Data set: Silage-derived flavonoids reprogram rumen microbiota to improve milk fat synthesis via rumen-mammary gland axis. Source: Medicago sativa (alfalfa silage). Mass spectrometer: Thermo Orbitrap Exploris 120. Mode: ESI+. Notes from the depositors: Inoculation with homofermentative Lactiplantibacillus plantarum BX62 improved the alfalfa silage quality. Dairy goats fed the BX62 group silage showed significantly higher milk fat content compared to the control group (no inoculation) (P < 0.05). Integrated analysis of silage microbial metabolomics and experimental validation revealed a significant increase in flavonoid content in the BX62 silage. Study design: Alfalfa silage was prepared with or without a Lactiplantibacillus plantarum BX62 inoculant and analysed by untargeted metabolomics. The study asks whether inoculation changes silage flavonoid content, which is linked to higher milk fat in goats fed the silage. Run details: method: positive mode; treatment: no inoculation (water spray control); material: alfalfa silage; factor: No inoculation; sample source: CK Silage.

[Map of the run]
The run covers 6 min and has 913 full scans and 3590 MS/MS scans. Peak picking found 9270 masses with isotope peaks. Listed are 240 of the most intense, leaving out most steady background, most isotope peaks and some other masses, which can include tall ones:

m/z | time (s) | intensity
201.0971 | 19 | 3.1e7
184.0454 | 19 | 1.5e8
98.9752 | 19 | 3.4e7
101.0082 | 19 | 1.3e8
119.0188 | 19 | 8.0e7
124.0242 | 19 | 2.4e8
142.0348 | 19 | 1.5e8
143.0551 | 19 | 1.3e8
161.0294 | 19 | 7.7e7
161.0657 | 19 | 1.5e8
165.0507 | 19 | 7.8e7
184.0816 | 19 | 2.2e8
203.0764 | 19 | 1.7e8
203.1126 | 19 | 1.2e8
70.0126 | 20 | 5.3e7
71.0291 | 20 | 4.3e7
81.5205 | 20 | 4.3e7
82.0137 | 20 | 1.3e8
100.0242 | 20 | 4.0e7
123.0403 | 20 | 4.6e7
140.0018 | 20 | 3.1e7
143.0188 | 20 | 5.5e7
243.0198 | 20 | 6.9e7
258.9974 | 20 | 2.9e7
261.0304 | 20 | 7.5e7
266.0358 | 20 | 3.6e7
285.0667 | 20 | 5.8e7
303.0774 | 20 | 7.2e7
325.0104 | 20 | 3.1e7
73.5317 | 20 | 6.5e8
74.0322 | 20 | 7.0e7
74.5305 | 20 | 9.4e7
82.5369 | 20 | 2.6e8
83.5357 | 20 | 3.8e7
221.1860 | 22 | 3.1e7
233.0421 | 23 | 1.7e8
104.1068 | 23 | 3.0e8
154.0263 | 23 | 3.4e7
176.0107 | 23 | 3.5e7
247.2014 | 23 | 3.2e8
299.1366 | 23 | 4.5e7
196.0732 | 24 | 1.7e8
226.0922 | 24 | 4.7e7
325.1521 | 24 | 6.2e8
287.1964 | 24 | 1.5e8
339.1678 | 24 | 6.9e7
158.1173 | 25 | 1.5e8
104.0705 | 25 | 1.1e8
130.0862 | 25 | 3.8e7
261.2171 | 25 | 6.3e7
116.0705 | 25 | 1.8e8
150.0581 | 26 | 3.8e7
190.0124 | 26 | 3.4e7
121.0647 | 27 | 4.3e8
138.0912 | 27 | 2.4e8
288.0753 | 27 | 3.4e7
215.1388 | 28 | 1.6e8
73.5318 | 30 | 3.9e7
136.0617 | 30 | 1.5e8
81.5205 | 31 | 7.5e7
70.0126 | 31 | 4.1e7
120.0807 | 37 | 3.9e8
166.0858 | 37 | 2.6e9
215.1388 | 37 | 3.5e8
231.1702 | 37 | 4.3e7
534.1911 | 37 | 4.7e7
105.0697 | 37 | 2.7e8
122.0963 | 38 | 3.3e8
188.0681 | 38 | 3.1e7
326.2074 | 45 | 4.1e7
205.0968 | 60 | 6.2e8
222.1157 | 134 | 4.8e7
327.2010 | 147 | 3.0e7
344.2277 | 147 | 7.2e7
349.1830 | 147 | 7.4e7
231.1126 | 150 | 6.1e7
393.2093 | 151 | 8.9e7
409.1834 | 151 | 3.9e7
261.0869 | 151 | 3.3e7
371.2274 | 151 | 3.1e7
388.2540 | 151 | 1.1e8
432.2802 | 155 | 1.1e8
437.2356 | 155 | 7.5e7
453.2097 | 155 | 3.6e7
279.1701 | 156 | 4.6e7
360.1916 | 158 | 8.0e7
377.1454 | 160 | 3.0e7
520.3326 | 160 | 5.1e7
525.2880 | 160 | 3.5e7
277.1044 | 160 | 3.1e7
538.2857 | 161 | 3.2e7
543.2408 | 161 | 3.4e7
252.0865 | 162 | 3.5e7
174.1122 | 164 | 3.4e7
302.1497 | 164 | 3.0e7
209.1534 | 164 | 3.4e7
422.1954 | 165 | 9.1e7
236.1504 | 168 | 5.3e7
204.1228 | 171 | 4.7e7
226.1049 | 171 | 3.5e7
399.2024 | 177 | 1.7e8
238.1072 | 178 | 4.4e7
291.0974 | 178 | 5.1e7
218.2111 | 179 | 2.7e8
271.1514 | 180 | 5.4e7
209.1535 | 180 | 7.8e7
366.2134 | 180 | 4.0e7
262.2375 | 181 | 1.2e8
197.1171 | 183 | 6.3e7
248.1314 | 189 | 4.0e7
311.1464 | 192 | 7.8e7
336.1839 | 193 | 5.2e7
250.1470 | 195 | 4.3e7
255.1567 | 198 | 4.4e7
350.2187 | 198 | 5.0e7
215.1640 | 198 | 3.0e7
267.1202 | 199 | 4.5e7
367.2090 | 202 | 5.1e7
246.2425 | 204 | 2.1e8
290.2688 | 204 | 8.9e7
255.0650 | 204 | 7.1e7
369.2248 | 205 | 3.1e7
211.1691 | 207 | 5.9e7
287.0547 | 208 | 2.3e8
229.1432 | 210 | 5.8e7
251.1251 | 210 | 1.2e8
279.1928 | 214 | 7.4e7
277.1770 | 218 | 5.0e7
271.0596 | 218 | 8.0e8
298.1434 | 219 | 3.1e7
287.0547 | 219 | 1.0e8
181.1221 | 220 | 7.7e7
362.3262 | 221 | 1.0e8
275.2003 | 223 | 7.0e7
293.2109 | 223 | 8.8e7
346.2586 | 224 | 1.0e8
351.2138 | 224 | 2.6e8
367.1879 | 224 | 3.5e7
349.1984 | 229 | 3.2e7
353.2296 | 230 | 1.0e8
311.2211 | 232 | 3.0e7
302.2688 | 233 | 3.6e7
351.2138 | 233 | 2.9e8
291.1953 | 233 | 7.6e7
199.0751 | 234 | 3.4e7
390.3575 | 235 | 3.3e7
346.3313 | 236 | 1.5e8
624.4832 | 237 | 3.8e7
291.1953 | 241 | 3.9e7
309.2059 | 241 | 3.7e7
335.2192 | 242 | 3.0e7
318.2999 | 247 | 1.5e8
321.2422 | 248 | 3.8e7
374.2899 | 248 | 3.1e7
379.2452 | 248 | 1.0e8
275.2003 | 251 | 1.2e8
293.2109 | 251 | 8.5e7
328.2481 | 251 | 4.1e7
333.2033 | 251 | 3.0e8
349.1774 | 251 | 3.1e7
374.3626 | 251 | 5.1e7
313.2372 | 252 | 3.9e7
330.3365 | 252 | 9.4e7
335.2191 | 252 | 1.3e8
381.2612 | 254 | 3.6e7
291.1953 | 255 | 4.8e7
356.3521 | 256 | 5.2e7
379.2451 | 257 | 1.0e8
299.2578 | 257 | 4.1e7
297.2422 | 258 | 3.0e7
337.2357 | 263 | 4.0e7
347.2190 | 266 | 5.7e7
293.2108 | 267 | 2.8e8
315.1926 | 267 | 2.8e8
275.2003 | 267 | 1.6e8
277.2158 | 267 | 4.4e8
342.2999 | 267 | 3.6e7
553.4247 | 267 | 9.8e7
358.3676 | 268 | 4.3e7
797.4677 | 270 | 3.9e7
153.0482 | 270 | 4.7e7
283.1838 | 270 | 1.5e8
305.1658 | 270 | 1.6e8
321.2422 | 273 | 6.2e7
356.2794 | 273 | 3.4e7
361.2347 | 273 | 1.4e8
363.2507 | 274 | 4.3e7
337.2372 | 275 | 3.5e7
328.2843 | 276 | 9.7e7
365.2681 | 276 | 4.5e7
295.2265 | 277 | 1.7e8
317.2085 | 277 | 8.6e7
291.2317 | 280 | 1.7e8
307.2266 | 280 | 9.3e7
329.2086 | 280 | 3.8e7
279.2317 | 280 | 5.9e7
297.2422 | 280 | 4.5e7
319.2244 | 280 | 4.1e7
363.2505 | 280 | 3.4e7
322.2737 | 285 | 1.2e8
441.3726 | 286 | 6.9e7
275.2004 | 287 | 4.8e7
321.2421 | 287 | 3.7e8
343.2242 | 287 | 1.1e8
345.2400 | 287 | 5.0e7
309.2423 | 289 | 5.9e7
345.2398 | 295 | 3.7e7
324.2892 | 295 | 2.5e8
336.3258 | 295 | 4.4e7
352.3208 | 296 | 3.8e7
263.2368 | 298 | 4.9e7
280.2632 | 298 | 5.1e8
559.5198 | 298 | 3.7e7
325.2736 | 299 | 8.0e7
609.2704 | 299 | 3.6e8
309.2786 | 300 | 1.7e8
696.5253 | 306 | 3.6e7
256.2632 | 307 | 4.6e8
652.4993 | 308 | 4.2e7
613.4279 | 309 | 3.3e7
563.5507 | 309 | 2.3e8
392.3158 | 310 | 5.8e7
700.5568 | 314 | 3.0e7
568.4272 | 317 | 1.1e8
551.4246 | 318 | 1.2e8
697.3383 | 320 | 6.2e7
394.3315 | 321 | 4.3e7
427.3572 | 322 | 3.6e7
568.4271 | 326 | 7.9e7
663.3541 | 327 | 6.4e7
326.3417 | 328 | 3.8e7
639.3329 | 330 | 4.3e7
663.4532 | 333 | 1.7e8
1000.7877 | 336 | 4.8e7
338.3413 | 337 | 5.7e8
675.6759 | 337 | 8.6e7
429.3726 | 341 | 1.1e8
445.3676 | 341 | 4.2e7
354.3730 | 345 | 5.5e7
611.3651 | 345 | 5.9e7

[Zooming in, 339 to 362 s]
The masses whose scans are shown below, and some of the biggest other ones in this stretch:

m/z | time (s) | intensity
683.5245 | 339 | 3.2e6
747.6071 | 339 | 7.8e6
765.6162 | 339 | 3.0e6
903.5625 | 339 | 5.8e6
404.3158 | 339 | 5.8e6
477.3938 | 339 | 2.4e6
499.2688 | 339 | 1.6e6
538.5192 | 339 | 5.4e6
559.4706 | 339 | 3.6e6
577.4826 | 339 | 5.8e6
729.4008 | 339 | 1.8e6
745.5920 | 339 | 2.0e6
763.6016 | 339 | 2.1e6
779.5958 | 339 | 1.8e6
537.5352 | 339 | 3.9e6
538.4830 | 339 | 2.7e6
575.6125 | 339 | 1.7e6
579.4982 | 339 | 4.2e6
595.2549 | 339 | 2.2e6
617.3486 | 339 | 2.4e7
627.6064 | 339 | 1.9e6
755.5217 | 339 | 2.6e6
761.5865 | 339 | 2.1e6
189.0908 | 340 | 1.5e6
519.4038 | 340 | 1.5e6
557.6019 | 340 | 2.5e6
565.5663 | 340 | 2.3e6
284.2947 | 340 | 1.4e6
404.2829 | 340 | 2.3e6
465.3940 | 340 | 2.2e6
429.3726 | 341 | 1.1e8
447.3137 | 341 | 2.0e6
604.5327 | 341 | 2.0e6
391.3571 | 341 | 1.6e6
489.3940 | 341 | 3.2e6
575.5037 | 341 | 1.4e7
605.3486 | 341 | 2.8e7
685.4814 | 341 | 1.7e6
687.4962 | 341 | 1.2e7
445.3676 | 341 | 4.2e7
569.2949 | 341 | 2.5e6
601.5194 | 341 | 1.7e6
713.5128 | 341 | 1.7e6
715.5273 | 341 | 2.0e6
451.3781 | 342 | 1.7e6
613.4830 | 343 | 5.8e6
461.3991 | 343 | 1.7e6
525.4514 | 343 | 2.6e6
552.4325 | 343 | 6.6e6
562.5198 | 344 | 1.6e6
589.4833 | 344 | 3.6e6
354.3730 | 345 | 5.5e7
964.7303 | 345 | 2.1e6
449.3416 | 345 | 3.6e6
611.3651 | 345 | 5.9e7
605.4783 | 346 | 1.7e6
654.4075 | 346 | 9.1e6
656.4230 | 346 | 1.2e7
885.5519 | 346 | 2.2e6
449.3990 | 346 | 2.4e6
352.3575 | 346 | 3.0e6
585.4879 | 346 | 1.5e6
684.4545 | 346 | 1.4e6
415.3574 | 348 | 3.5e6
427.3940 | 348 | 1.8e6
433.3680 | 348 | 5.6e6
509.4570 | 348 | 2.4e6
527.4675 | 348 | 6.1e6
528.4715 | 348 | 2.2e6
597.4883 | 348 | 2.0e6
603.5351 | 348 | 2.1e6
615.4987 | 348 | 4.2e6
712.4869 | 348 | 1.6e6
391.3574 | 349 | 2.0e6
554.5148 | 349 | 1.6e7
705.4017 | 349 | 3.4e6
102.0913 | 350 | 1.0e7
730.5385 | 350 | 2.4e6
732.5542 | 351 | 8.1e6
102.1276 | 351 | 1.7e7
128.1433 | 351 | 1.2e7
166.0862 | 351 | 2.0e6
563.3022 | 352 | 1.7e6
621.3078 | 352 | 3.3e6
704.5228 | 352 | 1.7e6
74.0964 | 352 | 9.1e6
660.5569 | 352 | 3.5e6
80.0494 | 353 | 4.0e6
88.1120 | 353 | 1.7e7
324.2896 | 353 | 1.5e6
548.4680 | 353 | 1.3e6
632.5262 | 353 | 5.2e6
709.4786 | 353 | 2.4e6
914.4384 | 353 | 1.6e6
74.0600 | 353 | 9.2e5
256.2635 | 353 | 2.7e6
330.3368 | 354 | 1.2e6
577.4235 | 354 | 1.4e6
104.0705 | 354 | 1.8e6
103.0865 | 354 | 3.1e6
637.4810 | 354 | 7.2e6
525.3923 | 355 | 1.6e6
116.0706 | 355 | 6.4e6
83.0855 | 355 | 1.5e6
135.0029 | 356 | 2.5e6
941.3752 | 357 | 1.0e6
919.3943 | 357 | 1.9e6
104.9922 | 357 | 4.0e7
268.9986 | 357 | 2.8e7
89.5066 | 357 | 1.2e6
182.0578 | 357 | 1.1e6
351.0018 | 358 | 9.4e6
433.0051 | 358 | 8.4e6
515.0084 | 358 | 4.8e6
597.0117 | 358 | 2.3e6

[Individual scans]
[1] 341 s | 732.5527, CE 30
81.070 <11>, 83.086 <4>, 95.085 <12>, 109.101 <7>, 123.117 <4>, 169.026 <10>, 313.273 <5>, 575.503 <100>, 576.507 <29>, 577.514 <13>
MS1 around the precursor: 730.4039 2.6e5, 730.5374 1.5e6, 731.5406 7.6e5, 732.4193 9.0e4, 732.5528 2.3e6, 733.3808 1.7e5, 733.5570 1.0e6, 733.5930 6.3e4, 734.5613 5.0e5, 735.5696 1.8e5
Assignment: Ion formula probably C40H79NO8P+.
Peak assignments:
  81.070 C6H9+
  83.086 C6H11+
  95.085 C7H11+
  109.101 C8H13+
  123.117 C9H15+
  169.026 C4H10O5P+
  313.273 C19H37O3+
  575.503 C37H67O4+

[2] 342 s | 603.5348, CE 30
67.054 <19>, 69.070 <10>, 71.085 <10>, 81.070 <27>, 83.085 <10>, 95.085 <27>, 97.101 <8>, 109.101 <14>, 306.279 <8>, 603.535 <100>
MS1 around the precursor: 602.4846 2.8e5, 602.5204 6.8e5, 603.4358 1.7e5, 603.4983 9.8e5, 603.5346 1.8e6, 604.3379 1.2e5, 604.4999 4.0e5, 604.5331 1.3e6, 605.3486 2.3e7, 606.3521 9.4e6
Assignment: Ion formula C39H71O4+; adduct and structure open. Likely class: Glycerolipids.
Peak assignments:
  67.054 C5H7+
  69.070 C5H9+
  71.085 C5H11+
  81.070 C6H9+
  83.085 C6H11+
  95.085 C7H11+
  97.101 C7H13+
  109.101 C8H13+
  603.535 precursor

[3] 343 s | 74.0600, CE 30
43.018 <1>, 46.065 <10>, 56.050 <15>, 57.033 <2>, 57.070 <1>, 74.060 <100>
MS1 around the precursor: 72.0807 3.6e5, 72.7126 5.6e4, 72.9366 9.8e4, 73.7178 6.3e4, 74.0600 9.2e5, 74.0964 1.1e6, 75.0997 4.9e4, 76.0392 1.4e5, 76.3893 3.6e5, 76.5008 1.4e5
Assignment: Ion C3H8NO+, likely [M+H]+ of C3H7NO; structure open. The spectrum may be mixed.
Chance of each structure for C3H7NO [M+H]+:
  Aminoacetone, CC(=O)CN, p=0.37
  Propanamide, CCC(N)=O, p=0.09
  2-aminoprop-2-en-1-ol, C=C(N)CO, p=0.03
  other, p=0.51
Peak assignments:
  43.018 C2H3O+ (loss of CH5N)
  46.065 C2H8N+ (loss of CO)
  56.050 C3H6N+ (loss of H2O)
  57.033 C3H5O+ (loss of NH3)
  74.060 precursor

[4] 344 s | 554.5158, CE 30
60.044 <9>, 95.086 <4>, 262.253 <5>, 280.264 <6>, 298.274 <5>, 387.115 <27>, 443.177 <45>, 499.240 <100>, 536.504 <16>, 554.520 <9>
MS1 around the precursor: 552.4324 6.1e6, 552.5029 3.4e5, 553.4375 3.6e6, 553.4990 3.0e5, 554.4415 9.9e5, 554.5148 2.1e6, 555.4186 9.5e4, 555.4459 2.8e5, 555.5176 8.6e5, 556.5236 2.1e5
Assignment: Ion formula probably C34H68NO4+. A better scan would help confirm this. Some main peaks are unassigned, so the spectrum may be mixed.

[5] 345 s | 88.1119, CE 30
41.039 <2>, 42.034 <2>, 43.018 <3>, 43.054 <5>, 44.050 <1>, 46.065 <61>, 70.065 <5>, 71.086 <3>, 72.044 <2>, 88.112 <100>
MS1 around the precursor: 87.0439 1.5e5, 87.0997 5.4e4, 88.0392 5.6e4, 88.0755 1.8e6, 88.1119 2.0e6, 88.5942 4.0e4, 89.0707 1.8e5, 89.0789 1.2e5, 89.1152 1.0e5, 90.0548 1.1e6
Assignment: Ion C5H14N+, likely [M+H]+ of C5H13N; structure open. Likely class: Organonitrogen compounds. The spectrum may be mixed.
Chance of each structure for C5H13N [M+H]+:
  N-ethylpropan-1-amine, CCCNCC, p=0.16
  N,N-dimethylpropan-1-amine, CCCN(C)C, p=0.08
  N-ethylpropan-2-amine, CCNC(C)C, p=0.04
  methanidyl-methyl-propan-2-ylazanium, [CH2-][NH+](C)C(C)C, p=0.03
  other, p=0.69
Peak assignments:
  43.054 C3H7+ (loss of C2H7N)
  46.065 C2H8N+ (loss of C3H6)
  71.086 C5H11+ (loss of NH3)
  88.112 precursor

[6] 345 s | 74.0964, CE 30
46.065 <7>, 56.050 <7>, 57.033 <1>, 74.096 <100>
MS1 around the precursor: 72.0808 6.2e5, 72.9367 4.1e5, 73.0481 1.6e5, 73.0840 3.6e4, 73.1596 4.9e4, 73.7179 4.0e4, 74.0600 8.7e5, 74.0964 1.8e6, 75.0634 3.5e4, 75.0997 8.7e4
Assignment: Ion formula C4H12N+; adduct and structure open.

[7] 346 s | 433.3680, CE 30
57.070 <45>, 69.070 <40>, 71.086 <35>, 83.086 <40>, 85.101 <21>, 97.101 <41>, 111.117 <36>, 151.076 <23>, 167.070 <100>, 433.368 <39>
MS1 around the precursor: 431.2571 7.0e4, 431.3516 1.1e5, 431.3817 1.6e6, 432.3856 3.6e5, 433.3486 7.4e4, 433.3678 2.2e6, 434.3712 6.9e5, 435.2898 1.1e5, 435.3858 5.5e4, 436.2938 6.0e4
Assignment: The ion is best explained as C28H49O3+.
Peak assignments:
  57.070 C4H9+
  69.070 C5H9+
  71.086 C5H11+
  83.086 C6H11+
  85.101 C6H13+
  97.101 C7H13+
  111.117 C8H15+
  151.076 C9H11O2+
  167.070 C9H11O3+
  433.368 precursor

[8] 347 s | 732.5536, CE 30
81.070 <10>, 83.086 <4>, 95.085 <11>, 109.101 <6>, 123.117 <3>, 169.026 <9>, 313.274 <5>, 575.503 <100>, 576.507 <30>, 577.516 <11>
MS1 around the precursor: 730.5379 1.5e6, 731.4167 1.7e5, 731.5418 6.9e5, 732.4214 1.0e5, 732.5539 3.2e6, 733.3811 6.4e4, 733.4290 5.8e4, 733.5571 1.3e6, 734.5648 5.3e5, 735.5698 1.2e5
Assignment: Ion formula probably C40H79NO8P+.
Peak assignments:
  81.070 C6H9+
  83.086 C6H11+
  95.085 C7H11+
  109.101 C8H13+
  169.026 C4H10O5P+
  313.274 C19H37O3+
  575.503 C37H67O4+

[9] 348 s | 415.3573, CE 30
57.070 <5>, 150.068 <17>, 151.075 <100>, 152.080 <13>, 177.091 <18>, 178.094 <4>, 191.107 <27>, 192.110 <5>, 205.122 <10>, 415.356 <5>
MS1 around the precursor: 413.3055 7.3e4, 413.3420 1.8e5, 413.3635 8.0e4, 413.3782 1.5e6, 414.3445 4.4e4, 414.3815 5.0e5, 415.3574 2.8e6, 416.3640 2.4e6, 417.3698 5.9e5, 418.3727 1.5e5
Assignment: Small ions: 151.075 C9H11O2+, 57.070 C4H9+.

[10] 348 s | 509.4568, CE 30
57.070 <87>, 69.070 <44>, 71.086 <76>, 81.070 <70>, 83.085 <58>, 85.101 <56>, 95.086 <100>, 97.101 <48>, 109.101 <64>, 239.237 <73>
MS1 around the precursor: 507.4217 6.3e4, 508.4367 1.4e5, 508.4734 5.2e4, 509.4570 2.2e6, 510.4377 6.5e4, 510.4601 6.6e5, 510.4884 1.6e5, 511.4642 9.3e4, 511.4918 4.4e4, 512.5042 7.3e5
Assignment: Ion formula C32H61O4+; adduct and structure open. May be an in-source fragment.
Peak assignments:
  57.070 C4H9+
  69.070 C5H9+
  71.086 C5H11+
  81.070 C6H9+
  83.085 C6H11+
  85.101 C6H13+
  95.086 C7H11+
  97.101 C7H13+
  109.101 C8H13+
  239.237 C16H31O+

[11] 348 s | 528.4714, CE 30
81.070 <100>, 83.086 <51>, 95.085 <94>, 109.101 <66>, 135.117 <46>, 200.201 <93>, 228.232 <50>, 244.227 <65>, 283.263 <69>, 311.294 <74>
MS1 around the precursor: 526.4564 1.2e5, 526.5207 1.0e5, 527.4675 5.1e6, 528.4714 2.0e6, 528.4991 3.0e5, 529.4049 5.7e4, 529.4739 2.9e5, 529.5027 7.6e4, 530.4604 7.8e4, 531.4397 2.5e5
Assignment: Small ions: 135.117 C10H15+, 109.101 C8H13+, 95.085 C7H11+, 83.086 C6H11+, 81.070 C6H9+.

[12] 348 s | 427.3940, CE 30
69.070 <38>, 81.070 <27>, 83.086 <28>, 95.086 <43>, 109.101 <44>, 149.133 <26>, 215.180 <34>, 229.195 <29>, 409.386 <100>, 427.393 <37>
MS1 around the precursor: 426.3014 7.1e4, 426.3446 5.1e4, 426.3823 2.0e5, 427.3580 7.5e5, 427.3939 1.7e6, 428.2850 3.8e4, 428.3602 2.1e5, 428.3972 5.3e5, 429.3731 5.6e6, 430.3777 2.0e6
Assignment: Small ions: 149.133 C11H17+, 109.101 C8H13+, 95.086 C7H11+, 83.086 C6H11+, 81.070 C6H9+, 69.070 C5H9+.

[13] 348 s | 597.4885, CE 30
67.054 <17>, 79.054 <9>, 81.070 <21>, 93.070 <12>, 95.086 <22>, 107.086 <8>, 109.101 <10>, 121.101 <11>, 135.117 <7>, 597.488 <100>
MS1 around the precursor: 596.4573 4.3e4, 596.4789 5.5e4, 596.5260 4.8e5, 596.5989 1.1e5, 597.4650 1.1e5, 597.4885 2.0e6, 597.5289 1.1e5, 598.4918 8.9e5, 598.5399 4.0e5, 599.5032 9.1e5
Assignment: Ion formula C39H65O4+; adduct and structure open. Likely class: Glycerolipids.
Peak assignments:
  67.054 C5H7+
  79.054 C6H7+
  81.070 C6H9+
  93.070 C7H9+
  95.086 C7H11+
  107.086 C8H11+
  109.101 C8H13+
  121.101 C9H13+
  135.117 C10H15+
  597.488 precursor

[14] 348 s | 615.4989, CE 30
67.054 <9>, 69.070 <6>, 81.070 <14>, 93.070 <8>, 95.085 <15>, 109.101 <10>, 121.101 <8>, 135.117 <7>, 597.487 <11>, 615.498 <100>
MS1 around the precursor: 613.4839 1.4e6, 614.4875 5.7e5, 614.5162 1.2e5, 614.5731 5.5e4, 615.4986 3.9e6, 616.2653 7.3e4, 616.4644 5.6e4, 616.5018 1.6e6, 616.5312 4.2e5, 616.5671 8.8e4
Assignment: Ion C39H67O5+, likely [M+H]+ of C39H66O5; structure open. Likely class: Glycerolipids.
Peak assignments:
  67.054 C5H7+
  69.070 C5H9+
  81.070 C6H9+
  93.070 C7H9+
  95.085 C7H11+
  109.101 C8H13+
  121.101 C9H13+
  135.117 C10H15+
  597.487 C39H65O4+ (loss of H2O)
  615.498 precursor

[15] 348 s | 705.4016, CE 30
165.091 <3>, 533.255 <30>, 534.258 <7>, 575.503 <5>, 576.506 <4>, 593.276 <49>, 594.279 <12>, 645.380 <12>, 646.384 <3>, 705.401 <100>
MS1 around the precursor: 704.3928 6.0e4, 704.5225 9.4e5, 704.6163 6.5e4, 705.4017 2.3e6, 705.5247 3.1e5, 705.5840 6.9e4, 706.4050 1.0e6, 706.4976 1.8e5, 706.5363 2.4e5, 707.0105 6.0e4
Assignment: Neutral losses: C2H4O2 to 645.380. Small ions: 165.091 C10H13O2+.

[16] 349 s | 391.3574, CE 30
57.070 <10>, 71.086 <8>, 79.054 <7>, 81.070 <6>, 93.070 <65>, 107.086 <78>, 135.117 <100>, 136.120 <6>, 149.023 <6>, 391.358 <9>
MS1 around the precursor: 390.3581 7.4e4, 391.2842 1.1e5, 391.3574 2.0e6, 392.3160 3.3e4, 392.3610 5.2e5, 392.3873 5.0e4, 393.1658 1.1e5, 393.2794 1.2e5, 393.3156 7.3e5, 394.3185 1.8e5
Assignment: Ion formula probably C26H47O2+.
Peak assignments:
  57.070 C4H9+
  71.086 C5H11+
  79.054 C6H7+
  81.070 C6H9+
  93.070 C7H9+
  107.086 C8H11+
  135.117 C10H15+
  391.358 precursor

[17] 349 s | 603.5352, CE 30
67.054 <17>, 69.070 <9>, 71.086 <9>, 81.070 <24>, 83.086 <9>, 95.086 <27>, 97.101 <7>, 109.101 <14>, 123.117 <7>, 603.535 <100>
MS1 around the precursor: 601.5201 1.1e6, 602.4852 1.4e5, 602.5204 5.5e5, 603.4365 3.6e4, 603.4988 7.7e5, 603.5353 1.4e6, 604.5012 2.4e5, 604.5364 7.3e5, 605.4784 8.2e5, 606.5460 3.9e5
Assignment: Ion C39H71O4+, likely [M+H-H2O]+ of C39H72O5; structure open.
Peak assignments:
  67.054 C5H7+
  69.070 C5H9+
  71.086 C5H11+
  81.070 C6H9+
  83.086 C6H11+
  95.086 C7H11+
  97.101 C7H13+
  109.101 C8H13+
  123.117 C9H15+
  603.535 precursor

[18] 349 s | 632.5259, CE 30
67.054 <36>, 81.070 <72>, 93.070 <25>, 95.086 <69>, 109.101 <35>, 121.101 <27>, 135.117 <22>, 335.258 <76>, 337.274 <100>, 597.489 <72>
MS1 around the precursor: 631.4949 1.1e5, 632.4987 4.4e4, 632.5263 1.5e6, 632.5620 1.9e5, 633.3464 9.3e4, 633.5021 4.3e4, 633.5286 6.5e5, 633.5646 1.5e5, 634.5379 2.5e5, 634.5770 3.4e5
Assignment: The fragments point to diacylglycerol: DG 18:2_18:3, C39H66O5, [M+NH4]+.
Peak assignments:
  67.054 C5H7+
  81.070 C6H9+
  93.070 C7H9+
  95.086 C7H11+
  109.101 C8H13+
  121.101 C9H13+
  135.117 C10H15+
  335.258 C21H35O3+
  337.274 C21H37O3+
  597.489 C39H65O4+ (loss of H2O + NH3)

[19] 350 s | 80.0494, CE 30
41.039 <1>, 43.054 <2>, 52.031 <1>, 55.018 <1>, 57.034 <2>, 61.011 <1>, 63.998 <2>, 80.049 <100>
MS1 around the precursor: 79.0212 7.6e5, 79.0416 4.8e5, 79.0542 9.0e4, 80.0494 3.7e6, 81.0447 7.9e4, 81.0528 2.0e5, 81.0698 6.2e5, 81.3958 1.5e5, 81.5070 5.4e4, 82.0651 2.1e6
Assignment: Ion formula probably C5H6N+.

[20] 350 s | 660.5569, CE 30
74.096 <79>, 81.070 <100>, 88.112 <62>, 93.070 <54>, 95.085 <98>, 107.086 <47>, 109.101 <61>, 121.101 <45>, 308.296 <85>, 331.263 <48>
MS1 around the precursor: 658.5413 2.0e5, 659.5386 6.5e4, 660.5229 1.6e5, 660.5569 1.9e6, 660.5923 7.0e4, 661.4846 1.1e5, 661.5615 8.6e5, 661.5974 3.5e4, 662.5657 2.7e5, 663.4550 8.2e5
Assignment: Ranked ion formulas (unconfirmed): C41H74NO5+, score 0.78. Assuming C41H74NO5+: fragments: 331.263 C22H35O2+, 308.296 C20H38NO+, 121.101 C9H13+, 109.101 C8H13+, 107.086 C8H11+, 95.085 C7H11+, 93.070 C7H9+, 81.070 C6H9+.

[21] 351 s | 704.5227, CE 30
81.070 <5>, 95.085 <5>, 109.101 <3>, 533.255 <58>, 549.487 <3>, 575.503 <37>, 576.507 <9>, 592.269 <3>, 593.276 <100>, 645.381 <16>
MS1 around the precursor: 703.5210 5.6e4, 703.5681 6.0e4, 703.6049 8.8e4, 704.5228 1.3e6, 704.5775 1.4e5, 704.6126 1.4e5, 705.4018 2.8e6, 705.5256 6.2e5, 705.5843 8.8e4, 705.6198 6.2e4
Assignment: Ion formula probably C38H75NO8P+. Some main peaks are unassigned, so the spectrum may be mixed.

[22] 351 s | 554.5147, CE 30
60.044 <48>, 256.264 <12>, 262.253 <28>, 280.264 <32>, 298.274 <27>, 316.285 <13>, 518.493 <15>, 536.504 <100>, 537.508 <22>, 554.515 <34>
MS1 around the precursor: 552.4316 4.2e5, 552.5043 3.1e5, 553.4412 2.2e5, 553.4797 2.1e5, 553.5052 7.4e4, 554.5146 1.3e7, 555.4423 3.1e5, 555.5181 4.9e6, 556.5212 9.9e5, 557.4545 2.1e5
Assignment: Tentatively the lipid Cer 34:1;O3 (C34H67NO4, [M+H]+).
Peak assignments:
  60.044 C2H6NO+
  256.264 C16H34NO+
  262.253 C18H32N+
  280.264 C18H34NO+
  298.274 C18H36NO2+
  316.285 C18H38NO3+
  518.493 C34H64NO2+ (loss of 2 H2O)
  536.504 C34H66NO3+ (loss of H2O)
  554.515 precursor

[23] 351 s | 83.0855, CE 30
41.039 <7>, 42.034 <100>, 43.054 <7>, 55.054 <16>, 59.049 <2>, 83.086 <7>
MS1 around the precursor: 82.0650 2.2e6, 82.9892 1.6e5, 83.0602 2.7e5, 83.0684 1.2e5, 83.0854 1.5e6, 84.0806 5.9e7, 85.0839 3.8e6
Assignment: Ion formula C6H11+; adduct and structure open. Some main peaks are unassigned, so the spectrum may be mixed.

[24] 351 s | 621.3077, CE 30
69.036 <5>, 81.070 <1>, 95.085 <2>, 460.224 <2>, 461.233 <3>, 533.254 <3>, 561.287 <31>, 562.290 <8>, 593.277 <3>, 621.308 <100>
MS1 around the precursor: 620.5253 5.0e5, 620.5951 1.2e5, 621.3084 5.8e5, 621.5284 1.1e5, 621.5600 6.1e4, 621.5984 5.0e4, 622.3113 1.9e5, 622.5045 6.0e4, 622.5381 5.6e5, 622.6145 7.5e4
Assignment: Ion C37H41N4O5+, likely [M+H]+ of C37H40N4O5; structure open. Likely class: Tetrapyrroles and derivatives. The spectrum may be mixed.
Chance of each structure for C37H40N4O5 [M+H]+:
  C=Cc1c(C)c2cc3nc(c4c5[nH]c(cc6nc(cc1[nH]2)C(C)=C6CC)c(C)c5C(=C)C4(O)C(=O)OC)C(CCC(=O)OCC)C3, p=0.07
  CCC1=C(C)C2=NC1=CC1=C(C)C3=C(O)CC(=C4NC(=CC5=NC(=C2)C(C=CCOC(C)=O)=C5C)C(C)C4CCC(=O)OC)C3=N1, p=0.06
  other, p=0.87
Peak assignments:
  81.070 C6H9+
  95.085 C7H11+
  533.254 C33H33N4O3+ (loss of C4H8O2)
  561.287 C35H37N4O3+ (loss of C2H4O2)
  593.277 C35H37N4O5+ (loss of C2H4)
  621.308 precursor

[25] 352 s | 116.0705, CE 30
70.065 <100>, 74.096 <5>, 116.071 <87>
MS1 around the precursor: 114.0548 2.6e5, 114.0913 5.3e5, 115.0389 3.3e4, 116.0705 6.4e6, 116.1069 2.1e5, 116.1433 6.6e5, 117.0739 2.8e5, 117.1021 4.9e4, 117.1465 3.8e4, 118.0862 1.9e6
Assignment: Ion C5H10NO2+, likely [M+H]+ of C5H9NO2; structure open. Likely class: Carboxylic acids and derivatives.
Chance of each structure for C5H9NO2 [M+H]+:
  Proline, O=C(O)C1CCCN1, p=0.34
  Allylglycine, C=CCC(N)C(=O)O, p=0.04
  2-amino-3-methylbut-3-enoic acid, C=C(C)C(N)C(=O)O, p=0.03
  other, p=0.59
Peak assignments:
  70.065 C4H8N+ (loss of CH2O2)
  116.071 precursor

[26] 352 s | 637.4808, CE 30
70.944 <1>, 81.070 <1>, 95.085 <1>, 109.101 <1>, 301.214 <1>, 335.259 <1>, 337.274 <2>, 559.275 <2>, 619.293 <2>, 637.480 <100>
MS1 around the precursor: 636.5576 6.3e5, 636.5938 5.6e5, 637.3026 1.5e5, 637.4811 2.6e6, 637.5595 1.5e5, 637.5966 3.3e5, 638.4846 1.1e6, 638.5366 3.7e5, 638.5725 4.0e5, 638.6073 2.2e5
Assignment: Ion formula C39H66NaO5+; adduct and structure open. Likely class: Glycerolipids. This ion alone may not settle the call.
Peak assignments:
  81.070 C6H9+
  95.085 C7H11+
  109.101 C8H13+
  301.214 C18H30NaO2+
  335.259 C21H35O3+
  337.274 C21H37O3+
  637.480 precursor

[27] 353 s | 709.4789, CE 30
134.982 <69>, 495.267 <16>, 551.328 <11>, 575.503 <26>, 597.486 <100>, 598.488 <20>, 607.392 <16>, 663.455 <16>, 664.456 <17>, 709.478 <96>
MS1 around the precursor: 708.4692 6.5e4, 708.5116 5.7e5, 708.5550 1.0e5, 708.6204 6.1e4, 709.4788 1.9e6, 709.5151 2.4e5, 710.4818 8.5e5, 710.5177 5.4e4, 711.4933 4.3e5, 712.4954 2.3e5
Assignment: Ion formula C38H71NaO8P+; adduct and structure open.

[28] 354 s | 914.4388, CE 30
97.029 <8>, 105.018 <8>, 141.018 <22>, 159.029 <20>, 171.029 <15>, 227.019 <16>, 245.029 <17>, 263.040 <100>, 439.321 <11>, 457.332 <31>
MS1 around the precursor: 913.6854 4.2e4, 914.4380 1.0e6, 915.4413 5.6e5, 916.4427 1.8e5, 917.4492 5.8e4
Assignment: Ion C44H68NO19+, likely [M+NH4]+ of C44H64O19; structure open.
Peak assignments:
  97.029 C5H5O2+
  105.018 C3H5O4+
  141.018 C6H5O4+
  159.029 C6H7O5+
  171.029 C7H7O5+
  227.019 C9H7O7+
  245.029 C9H9O8+
  263.040 C9H11O9+
  439.321 C29H43O3+
  457.332 C29H45O4+

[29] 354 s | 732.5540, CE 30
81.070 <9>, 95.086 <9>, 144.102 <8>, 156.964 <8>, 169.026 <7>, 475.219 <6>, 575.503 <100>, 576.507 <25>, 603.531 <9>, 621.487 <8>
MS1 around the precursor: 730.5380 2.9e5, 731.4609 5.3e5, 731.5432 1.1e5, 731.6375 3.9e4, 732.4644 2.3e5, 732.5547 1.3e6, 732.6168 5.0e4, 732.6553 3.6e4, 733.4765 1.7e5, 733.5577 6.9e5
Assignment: Ion formula probably C40H79NO8P+.
Peak assignments:
  81.070 C6H9+
  95.086 C7H11+
  144.102 C7H14NO2+
  169.026 C4H10O5P+
  575.503 C37H67O4+

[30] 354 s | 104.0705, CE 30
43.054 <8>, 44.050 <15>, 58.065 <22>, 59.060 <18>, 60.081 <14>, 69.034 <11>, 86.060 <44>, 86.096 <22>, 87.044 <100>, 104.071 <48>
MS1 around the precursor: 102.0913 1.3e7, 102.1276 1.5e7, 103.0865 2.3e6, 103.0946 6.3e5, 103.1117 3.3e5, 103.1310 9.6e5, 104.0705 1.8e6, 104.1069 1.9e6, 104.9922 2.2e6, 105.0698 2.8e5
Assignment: Likely gamma-Aminobutyric acid, NCCCC(=O)O (C4H9NO2, [M+H]+). Likely class: Carboxylic acids and derivatives. The spectrum may be mixed.
Chance of each structure for C4H9NO2 [M+H]+:
  gamma-Aminobutyric acid, NCCCC(=O)O, p=0.80
  other, p=0.20
Peak assignments:
  43.054 C3H7+ (loss of CH3NO2)
  44.050 C2H6N+ (loss of C2H4O2)
  58.065 C3H8N+ (loss of CH2O2)
  60.081 C3H10N+ (loss of CO2)
  69.034 C4H5O+ (loss of H2O + NH3)
  86.060 C4H8NO+ (loss of H2O)
  87.044 C4H7O2+ (loss of NH3)
  104.071 precursor

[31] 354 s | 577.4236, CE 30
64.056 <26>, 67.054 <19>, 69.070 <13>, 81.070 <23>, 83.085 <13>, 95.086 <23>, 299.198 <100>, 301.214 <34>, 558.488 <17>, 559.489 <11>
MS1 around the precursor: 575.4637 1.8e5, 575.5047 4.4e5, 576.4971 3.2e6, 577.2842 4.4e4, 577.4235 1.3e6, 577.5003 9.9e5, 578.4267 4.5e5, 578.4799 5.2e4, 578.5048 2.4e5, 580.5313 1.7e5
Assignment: Small ions: 95.086 C7H11+, 83.085 C6H11+, 81.070 C6H9+, 69.070 C5H9+, 67.054 C5H7+.

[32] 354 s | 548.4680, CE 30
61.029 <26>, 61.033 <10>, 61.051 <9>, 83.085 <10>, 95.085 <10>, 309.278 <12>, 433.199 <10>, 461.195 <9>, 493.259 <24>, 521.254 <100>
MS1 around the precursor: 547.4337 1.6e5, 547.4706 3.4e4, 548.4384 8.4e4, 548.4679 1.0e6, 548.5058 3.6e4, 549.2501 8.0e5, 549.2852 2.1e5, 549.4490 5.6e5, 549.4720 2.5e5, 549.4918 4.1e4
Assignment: Small ions: 83.085 C6H11+, 61.029 C2H5O2+.

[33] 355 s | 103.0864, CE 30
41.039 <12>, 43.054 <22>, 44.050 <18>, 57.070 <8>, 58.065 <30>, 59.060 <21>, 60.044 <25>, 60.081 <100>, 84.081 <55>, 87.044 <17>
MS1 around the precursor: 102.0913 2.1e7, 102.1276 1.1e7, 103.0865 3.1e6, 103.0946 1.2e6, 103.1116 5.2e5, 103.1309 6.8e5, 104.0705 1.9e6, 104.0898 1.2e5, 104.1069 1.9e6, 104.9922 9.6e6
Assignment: Ion C4H11N2O+, likely [M+H]+ of C4H10N2O; structure open.
Peak assignments:
  41.039 C3H5+ (loss of CH6N2O)
  43.054 C3H7+ (loss of CH4N2O)
  44.050 C2H6N+ (loss of C2H5NO)
  58.065 C3H8N+ (loss of CH3NO)
  59.060 C2H7N2+ (loss of C2H4O)
  60.044 C2H6NO+ (loss of C2H5N)
  60.081 C3H10N+ (loss of HNCO)

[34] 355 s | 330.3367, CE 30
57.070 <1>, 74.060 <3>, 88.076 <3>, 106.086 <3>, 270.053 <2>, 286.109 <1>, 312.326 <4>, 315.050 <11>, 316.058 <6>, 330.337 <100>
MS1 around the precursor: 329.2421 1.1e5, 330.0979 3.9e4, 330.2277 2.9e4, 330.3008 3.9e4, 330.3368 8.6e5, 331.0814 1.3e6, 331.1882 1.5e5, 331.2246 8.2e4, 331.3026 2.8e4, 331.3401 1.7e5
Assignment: Ion formula C20H44NO2+; adduct and structure open. The spectrum may be mixed.

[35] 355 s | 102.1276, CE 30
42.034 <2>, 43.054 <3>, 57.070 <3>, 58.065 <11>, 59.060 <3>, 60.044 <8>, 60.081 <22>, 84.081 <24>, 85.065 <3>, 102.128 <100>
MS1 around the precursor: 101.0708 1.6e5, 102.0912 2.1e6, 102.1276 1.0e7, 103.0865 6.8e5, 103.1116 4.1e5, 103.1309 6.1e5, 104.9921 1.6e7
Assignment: Ion formula C6H16N+; adduct and structure open. Likely class: Organonitrogen compounds.
Peak assignments:
  43.054 C3H7+ (loss of C3H9N)
  57.070 C4H9+ (loss of C2H7N)
  58.065 C3H8N+ (loss of C3H8)
  60.081 C3H10N+ (loss of C3H6)
  102.128 precursor

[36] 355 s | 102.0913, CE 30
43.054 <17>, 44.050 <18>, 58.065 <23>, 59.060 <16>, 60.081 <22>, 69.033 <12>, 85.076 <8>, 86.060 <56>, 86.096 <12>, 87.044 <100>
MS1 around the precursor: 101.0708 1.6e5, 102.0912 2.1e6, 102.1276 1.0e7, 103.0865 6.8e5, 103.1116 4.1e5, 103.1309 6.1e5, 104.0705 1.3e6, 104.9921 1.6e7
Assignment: Ion formula C5H12NO+; adduct and structure open. May be an in-source fragment. The spectrum may be mixed.

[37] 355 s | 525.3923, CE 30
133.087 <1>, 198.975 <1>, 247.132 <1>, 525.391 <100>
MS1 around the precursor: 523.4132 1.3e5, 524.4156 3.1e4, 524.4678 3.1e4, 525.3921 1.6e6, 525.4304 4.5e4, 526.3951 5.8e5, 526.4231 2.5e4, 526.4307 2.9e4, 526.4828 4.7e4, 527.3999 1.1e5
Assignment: Ion formula probably C32H54NaO4+. This ion alone may not settle the call.

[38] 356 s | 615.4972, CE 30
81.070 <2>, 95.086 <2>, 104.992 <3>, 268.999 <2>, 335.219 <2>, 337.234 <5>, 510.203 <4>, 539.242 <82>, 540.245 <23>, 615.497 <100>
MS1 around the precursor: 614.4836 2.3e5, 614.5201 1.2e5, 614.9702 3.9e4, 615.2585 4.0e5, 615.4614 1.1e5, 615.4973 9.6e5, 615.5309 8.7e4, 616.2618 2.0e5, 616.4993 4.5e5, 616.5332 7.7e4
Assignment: Ion formula C39H67O5+; adduct and structure open. A better scan would help confirm this. Some main peaks are unassigned, so the spectrum may be mixed.

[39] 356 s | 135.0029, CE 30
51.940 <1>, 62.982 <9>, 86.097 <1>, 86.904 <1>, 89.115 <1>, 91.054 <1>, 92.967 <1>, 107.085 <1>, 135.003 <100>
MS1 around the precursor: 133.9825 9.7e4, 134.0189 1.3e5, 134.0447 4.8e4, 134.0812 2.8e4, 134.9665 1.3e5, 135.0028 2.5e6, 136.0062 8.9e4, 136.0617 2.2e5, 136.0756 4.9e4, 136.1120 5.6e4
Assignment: No annotation.

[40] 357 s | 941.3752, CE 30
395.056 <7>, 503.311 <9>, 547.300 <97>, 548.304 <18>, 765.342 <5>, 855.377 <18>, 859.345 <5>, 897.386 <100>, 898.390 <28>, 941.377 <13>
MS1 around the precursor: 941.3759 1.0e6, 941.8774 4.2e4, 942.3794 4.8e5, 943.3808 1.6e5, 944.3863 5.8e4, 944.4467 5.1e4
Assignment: Neutral losses: CO2 to 897.386, C3H2O3 to 855.377.

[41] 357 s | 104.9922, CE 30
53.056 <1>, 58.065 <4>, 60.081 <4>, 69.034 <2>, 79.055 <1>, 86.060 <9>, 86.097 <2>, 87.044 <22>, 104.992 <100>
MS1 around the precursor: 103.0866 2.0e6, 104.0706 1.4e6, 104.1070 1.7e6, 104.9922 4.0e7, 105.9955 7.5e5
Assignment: No confident match or formula.

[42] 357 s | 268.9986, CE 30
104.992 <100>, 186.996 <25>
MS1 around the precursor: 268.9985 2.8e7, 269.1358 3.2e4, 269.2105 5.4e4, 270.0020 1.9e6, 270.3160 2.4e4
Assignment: Likely salt cluster ion: C6H9O6Na4+.

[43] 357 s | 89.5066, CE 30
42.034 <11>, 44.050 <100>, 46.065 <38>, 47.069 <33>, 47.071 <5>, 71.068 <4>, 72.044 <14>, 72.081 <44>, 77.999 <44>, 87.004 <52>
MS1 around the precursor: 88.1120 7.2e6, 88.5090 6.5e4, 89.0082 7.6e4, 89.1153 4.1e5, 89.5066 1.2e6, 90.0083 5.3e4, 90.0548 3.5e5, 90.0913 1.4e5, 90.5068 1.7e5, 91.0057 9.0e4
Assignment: Unknown.

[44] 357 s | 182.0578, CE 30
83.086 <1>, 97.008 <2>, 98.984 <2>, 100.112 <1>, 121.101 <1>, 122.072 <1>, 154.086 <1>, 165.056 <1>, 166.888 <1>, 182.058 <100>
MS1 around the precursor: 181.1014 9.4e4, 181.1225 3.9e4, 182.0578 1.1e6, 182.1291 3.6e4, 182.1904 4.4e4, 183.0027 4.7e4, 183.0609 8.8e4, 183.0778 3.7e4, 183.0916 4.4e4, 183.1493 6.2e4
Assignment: Ion formula C7H13KNO2+; adduct and structure open. This ion alone may not settle the call.

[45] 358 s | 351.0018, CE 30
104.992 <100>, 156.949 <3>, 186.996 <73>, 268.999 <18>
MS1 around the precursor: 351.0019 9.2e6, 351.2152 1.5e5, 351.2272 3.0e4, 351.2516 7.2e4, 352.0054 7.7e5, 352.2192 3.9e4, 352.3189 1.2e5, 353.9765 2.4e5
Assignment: Likely salt cluster ion: C8H12O8Na5+.

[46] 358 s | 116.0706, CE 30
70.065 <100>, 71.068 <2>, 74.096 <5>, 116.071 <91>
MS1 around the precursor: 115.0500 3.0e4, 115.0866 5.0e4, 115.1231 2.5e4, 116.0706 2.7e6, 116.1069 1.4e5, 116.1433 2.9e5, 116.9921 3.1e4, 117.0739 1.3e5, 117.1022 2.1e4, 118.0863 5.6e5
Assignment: Ion C5H10NO2+, likely [M+H]+ of C5H9NO2; structure open. Likely class: Carboxylic acids and derivatives.
Chance of each structure for C5H9NO2 [M+H]+:
  Proline, O=C(O)C1CCCN1, p=0.41
  2-amino-3-methylbut-3-enoic acid, C=C(C)C(N)C(=O)O, p=0.03
  other, p=0.56
Peak assignments:
  70.065 C4H8N+ (loss of CH2O2)
  116.071 precursor

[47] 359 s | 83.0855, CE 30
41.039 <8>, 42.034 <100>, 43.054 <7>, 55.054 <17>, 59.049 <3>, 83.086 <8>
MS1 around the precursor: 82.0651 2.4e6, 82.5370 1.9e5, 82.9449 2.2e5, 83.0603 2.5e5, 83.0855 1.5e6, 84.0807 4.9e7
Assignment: Ion formula C6H11+; adduct and structure open. Some main peaks are unassigned, so the spectrum may be mixed.

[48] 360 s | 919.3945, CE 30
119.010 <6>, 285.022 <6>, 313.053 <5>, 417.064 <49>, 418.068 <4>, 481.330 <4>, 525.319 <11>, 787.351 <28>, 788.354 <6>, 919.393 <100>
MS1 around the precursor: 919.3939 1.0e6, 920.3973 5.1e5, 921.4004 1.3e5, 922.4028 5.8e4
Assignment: Ion C44H64NaO19+, likely [M+Na]+ of C44H64O19; structure open.
Peak assignments:
  119.010 C5H4NaO2+
  285.022 C9H10NaO9+
  313.053 C11H14NaO9+
  417.064 C14H18NaO13+
  525.319 C30H46NaO6+
  787.351 C39H56NaO15+
  919.393 precursor

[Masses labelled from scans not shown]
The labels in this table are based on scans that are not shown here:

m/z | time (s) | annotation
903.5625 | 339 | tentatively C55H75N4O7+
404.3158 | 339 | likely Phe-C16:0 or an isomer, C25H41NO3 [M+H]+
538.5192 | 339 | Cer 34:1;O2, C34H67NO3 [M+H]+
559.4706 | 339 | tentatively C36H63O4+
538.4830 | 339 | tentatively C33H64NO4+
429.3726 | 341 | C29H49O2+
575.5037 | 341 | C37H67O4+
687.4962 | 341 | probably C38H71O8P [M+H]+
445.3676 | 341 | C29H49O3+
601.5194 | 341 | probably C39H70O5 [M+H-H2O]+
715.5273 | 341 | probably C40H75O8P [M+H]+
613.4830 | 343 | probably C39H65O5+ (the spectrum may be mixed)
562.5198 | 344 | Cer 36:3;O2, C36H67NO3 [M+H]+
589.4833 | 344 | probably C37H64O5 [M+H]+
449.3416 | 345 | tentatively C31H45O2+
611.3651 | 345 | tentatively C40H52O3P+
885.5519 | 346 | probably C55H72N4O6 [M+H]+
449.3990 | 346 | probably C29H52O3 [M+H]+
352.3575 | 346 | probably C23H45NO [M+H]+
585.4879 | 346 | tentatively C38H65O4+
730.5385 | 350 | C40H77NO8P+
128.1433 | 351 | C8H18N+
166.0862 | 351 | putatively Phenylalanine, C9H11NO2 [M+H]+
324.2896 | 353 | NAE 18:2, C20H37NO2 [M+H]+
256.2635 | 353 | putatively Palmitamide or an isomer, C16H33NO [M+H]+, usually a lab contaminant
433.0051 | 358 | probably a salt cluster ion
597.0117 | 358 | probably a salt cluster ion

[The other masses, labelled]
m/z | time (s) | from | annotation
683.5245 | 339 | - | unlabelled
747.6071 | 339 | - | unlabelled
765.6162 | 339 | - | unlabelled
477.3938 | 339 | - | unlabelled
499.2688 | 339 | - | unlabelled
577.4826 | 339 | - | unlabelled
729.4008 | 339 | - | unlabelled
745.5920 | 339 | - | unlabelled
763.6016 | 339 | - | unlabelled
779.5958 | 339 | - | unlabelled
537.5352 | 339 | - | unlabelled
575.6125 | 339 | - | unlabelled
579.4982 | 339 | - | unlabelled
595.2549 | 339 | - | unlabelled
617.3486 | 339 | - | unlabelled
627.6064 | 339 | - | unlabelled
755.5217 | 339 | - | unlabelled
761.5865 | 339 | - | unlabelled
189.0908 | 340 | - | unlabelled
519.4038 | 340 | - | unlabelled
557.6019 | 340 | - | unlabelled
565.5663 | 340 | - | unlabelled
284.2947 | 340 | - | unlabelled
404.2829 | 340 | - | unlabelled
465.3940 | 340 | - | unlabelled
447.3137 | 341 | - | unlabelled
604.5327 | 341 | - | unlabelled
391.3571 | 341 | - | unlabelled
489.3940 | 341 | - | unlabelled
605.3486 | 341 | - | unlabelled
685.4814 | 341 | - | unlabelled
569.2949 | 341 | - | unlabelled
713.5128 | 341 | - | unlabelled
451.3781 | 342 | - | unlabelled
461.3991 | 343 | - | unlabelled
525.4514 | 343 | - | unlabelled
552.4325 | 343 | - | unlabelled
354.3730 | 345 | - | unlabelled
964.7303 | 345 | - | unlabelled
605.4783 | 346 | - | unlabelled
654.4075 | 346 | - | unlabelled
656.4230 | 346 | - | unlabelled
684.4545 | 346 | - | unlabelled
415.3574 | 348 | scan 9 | unlabelled
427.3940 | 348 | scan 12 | unlabelled
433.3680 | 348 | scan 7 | C28H49O3+
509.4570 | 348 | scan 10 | C32H61O4+
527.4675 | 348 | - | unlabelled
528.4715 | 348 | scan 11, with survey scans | probably an isotope peak of 527.4675
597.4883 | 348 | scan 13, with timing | probably [M+H-H2O]+ of the molecule that gives 615.4987 (C39H66O5)
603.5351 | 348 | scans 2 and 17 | probably C39H72O5 [M+H-H2O]+
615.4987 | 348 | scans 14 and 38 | probably C39H66O5 [M+H]+
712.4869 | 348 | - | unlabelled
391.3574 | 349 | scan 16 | tentatively C26H47O2+
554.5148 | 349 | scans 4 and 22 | tentatively Cer 34:1;O3, C34H67NO4 [M+H]+
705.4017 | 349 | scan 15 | unlabelled
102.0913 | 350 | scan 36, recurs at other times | probably C5H12NO+ (the spectrum may be mixed) (perhaps background, or a peak's tail)
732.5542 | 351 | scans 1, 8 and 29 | tentatively C40H79NO8P+
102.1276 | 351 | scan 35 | C6H16N+
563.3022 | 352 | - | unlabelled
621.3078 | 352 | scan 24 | probably C37H40N4O5 [M+H]+ (the spectrum may be mixed)
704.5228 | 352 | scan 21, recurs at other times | tentatively C38H75NO8P+ (the spectrum may be mixed) (perhaps background, or a peak's tail)
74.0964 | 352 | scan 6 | probably C4H12N+
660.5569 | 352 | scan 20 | unlabelled
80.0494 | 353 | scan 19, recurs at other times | tentatively C5H6N+ (perhaps background, or a peak's tail)
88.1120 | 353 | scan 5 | probably C5H13N [M+H]+ (the spectrum may be mixed)
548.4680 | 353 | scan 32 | unlabelled
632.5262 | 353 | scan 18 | DG 18:2_18:3, C39H66O5 [M+NH4]+
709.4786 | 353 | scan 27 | probably C38H71NaO8P+
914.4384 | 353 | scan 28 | probably C44H64O19 [M+NH4]+
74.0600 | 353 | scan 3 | probably C3H7NO [M+H]+ (the spectrum may be mixed)
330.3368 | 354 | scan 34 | probably C20H44NO2+ (the spectrum may be mixed)
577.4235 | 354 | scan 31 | unlabelled
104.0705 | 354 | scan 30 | likely gamma-Aminobutyric acid, C4H9NO2 [M+H]+ (the spectrum may be mixed)
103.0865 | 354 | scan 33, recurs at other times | probably C4H10N2O [M+H]+ (perhaps background, or a peak's tail)
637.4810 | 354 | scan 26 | probably C39H66NaO5+
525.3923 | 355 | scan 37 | tentatively C32H54NaO4+
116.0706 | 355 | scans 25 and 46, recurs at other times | probably C5H9NO2 [M+H]+ (perhaps background, or a peak's tail)
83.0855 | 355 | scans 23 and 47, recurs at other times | probably C6H11+ (the spectrum may be mixed) (perhaps background, or a peak's tail)
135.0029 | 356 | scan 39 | unlabelled
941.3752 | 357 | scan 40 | unlabelled
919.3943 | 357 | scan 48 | probably C44H64O19 [M+Na]+
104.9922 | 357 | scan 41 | unlabelled
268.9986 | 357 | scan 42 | probably a salt cluster ion
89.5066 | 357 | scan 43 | unlabelled
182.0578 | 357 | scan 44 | probably C7H13KNO2+
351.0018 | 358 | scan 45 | probably a salt cluster ion
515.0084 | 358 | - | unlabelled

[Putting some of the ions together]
- At 348 s, 2 masses probably come from one molecule, C39H66O5: 615.4987 [M+H]+ and 597.4883 [M+H-H2O]+.